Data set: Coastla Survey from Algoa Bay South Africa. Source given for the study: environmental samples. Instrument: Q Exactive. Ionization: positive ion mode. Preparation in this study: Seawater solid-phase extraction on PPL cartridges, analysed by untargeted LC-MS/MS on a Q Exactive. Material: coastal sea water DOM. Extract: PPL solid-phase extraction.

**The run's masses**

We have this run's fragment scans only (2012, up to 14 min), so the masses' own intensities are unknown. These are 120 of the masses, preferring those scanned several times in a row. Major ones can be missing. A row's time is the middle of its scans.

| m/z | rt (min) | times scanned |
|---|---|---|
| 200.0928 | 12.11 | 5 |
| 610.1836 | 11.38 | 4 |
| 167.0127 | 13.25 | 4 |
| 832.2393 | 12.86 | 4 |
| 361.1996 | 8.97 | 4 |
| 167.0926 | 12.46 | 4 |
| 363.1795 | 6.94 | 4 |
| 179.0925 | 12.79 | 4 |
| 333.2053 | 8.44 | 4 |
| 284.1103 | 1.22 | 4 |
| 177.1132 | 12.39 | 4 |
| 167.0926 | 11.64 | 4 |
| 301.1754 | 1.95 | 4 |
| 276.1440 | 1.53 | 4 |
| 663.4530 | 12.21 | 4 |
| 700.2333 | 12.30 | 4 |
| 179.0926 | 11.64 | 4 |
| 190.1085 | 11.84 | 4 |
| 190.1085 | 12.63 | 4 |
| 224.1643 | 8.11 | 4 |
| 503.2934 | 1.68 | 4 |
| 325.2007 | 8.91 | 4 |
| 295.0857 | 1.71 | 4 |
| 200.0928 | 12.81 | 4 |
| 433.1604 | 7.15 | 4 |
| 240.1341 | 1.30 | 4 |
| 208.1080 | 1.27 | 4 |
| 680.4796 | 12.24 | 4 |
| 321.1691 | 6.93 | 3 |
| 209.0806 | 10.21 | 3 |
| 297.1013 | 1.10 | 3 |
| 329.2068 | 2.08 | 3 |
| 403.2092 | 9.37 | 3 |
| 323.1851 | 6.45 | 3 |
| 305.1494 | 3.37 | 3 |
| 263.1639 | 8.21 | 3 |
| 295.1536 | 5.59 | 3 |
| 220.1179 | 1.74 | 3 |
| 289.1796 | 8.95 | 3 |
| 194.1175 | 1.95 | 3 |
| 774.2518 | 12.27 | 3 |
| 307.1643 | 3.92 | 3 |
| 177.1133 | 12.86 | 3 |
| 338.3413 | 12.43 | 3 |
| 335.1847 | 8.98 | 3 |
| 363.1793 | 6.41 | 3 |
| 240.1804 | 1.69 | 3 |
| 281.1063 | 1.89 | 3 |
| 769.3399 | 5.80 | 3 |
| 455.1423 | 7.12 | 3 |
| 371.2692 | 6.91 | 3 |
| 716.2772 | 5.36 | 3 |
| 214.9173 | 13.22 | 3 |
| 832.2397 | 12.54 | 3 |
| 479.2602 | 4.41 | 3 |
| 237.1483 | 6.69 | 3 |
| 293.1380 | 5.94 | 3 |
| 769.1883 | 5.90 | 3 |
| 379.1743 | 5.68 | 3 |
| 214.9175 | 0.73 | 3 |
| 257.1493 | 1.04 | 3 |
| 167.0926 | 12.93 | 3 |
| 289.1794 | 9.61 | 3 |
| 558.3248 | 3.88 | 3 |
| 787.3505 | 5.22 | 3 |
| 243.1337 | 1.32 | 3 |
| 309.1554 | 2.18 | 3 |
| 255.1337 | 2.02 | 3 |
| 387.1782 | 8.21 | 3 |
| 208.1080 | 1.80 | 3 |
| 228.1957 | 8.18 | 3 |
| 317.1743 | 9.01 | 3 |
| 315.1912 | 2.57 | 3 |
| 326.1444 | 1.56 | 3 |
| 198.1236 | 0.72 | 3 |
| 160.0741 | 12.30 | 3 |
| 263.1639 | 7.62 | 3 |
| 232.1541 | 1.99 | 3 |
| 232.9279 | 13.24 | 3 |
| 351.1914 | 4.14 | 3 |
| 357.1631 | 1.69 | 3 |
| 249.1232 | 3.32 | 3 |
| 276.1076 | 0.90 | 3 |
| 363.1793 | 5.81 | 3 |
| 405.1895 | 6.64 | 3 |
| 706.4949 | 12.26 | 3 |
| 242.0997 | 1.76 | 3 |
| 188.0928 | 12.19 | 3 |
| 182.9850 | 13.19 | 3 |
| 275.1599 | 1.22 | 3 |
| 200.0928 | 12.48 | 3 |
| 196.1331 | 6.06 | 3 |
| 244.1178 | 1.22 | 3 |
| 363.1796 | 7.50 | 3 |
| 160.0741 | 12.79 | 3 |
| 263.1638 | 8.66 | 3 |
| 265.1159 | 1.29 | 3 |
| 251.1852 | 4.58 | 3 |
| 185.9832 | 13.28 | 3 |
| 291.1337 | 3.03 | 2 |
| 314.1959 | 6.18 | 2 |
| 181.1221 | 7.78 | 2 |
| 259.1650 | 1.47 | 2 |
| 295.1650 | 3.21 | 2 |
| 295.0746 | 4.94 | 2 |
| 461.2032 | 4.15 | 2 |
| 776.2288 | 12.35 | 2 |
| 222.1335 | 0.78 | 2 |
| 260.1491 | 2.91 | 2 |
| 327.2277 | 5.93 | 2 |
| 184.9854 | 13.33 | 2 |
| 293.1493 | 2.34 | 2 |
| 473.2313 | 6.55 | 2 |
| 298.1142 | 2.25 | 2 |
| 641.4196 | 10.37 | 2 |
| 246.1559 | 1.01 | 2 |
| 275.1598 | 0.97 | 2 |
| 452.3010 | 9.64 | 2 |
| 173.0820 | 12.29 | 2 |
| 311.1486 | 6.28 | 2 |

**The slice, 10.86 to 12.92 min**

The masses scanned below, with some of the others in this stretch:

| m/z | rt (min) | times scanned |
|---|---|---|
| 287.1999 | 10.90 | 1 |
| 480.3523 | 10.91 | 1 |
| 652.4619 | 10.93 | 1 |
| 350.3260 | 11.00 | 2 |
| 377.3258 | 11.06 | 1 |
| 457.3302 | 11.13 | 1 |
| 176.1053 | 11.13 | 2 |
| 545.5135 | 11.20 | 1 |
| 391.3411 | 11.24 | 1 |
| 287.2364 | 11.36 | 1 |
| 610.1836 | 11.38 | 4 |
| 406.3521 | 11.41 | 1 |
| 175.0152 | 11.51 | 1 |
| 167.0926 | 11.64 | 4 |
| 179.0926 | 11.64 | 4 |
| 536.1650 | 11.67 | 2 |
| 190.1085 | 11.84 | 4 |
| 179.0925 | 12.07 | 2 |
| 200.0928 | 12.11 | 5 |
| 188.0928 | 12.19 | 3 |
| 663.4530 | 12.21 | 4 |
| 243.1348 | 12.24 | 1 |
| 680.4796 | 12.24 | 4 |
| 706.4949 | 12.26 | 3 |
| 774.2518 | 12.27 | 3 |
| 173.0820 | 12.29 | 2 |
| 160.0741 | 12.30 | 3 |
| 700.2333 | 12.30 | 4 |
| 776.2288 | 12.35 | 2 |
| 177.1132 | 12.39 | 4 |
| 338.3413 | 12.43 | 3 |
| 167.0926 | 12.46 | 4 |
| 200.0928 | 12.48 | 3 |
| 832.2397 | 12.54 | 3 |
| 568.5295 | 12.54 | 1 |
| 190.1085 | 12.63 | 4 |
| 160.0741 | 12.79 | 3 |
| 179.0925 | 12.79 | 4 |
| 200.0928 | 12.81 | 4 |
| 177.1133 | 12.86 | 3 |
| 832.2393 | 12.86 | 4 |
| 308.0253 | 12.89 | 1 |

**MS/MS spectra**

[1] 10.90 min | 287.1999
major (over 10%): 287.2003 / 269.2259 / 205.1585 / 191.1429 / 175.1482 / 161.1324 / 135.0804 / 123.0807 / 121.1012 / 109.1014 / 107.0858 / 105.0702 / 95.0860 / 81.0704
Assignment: Ion formula C19H27O2+; adduct and structure open. May be an in-source fragment. (p = 1.00)

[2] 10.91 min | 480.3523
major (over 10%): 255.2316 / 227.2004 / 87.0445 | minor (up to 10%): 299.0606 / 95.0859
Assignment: Likely formula C24H46O8 ([M+NH4]+, ion C24H50NO8+). (p = 0.94). Class: Fatty Acyls.
Structure candidates for C24H46O8 [M+NH4]+, most likely first:
  CCCCCCCCCCCC(=O)OCCOCCOCCOCCOCCOC(C)=O: 44%
  CCCCCCCCCCCC(=O)OCCOCCOCCOCCOCCC(=O)OC: 15%
  CCCCCCCCCCCCCC(=O)OCCOCCOCCOCCOCC(=O)O (in silico): 3%
  not listed: 38%

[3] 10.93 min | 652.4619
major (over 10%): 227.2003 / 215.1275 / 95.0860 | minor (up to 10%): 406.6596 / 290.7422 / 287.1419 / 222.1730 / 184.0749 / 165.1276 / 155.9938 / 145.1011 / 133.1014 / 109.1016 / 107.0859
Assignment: Low-mass fragments fit 165.1276 C11H17O+, 145.1011 C11H13+, 109.1016 C8H13+, 107.0859 C8H11+, 95.0860 C7H11+.

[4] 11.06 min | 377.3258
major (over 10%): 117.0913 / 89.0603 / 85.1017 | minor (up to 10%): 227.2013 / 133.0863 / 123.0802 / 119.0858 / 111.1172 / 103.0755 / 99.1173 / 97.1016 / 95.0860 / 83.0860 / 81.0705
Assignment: Likely formula C21H44O5 ([M+H]+, ion C21H45O5+). (p = 0.91) Class: Organooxygen compounds.

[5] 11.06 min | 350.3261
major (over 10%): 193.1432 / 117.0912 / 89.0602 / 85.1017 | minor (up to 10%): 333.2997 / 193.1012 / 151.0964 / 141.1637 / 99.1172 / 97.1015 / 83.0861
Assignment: Fragments: 193.1432 C9H21O4+, 151.0964 C6H15O4+, 117.0912 C6H13O2+, 99.1172 C7H15+, 85.1017 C6H13+, 83.0861 C6H11+. Ion formula C19H44NO4+; adduct and structure open. (p = 0.91). Class: Organooxygen compounds.
Structure candidates for C19H40O4 [M+NH4]+, most likely first:
  1-[1-(1-decoxypropan-2-yloxy)propan-2-yloxy]propan-2-ol, CCCCCCCCCCOCC(C)OCC(C)OCC(C)O: 10%
  not listed: 90%

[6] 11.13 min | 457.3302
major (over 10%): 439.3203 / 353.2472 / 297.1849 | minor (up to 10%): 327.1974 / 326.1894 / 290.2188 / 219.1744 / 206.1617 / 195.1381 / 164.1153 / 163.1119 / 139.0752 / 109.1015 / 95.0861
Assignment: Ion formula C29H45O4+; adduct and structure open. (p = 0.99)

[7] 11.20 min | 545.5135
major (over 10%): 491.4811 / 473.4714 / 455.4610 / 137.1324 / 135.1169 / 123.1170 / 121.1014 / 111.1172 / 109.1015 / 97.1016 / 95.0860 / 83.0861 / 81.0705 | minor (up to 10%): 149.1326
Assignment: Fragment formulas: 95.0860 C7H11+, 81.0705 C6H9+. Likely formula C33H68O5 ([M+H]+, ion C33H69O5+). (p = 0.98)

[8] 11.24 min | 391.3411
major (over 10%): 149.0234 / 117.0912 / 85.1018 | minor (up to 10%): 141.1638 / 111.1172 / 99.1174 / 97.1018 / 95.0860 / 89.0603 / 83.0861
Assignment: Assigned product ions: 117.0912 C6H13O2+, 85.1018 C6H13+, 83.0861 C6H11+. Likely formula C22H46O5 ([M+H]+, ion C22H47O5+). (p = 0.94)

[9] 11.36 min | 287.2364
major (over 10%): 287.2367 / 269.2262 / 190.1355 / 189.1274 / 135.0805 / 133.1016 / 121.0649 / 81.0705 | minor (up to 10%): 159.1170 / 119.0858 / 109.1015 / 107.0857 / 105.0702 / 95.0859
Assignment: Ion formula C20H31O+; adduct and structure open. (p = 1.00)

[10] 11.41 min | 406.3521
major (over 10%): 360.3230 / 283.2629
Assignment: Likely formula C22H44O5 ([M+NH4]+, ion C22H48NO5+). Much of the strong signal is not assigned to this ion.

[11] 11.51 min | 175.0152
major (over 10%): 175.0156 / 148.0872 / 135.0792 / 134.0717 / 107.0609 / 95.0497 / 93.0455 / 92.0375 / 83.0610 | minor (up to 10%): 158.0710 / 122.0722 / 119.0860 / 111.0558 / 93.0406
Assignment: Losses from the precursor: HPO3 to 95.0497. Ion formula probably C6H8O4P+. Much of the strong signal is not assigned to this ion.

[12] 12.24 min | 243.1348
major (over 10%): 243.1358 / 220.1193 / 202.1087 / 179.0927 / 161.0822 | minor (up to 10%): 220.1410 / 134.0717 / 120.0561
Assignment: Ion formula C12H15N6+; adduct and structure open. This ion alone may not settle the call. (p = 0.97)

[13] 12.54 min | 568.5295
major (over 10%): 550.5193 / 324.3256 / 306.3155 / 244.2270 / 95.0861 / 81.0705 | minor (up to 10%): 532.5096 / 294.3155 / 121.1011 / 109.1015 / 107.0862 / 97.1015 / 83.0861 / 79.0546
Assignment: Losses from the precursor: H2O to 550.5193. Assigned ions: 550.5193 C35H68NO3+, 306.3155 C21H40N+. A weak lead: Cer 35:1;O3, C35H69NO4, [M+H]+. (p = 0.57)

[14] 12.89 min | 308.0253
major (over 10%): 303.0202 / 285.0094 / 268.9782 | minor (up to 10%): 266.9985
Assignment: Reads as siloxane background ion. (p = 0.95)

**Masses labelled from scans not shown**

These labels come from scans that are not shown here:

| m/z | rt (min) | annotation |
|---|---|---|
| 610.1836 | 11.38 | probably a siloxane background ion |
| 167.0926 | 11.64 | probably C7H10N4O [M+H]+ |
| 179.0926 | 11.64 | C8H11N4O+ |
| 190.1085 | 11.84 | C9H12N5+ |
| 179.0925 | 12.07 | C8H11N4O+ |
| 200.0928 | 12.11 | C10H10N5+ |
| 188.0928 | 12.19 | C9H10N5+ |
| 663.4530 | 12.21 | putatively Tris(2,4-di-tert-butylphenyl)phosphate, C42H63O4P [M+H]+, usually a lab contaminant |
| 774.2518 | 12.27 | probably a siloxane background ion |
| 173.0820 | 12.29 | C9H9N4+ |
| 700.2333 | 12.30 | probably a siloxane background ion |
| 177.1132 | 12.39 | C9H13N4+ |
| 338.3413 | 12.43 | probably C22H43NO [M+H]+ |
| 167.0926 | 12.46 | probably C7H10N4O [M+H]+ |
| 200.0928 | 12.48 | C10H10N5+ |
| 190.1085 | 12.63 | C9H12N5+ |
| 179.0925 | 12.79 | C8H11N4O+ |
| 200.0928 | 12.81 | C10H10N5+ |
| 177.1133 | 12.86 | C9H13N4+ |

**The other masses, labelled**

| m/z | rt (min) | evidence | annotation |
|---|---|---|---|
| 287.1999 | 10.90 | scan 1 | C19H27O2+ |
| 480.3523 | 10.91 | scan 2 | probably C24H46O8 [M+NH4]+ |
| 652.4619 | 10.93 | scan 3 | no label |
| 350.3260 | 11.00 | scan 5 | C19H44NO4+ |
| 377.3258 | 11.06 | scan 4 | probably C21H44O5 [M+H]+ |
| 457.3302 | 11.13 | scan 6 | C29H45O4+ |
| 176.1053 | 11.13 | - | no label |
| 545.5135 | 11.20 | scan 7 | probably C33H68O5 [M+H]+ |
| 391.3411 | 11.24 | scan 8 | probably C22H46O5 [M+H]+ |
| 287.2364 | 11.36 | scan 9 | C20H31O+ |
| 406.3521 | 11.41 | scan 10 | probably C22H44O5 [M+NH4]+ (the spectrum may be mixed) |
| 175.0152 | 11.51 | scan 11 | tentatively C6H8O4P+ (the spectrum may be mixed) |
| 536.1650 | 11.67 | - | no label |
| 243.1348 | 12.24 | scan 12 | probably C12H15N6+ |
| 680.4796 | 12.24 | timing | probably [M+NH4]+ of the molecule that gives 663.4530 (putatively Tris(2,4-di-tert-butylphenyl)phosphate), usually a lab contaminant |
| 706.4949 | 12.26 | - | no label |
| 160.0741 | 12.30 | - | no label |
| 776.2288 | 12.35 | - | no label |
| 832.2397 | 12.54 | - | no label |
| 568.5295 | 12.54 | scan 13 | tentatively Cer 35:1;O3, C35H69NO4 [M+H]+ |
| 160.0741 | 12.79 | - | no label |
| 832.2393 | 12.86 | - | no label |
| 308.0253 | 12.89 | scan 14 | probably a siloxane background ion |

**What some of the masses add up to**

- At 12.21 min, 2 masses probably come from one molecule, putatively Tris(2,4-di-tert-butylphenyl)phosphate (C42H63O4P), usually a lab contaminant: 663.4530 [M+H]+ and 680.4796 [M+NH4]+.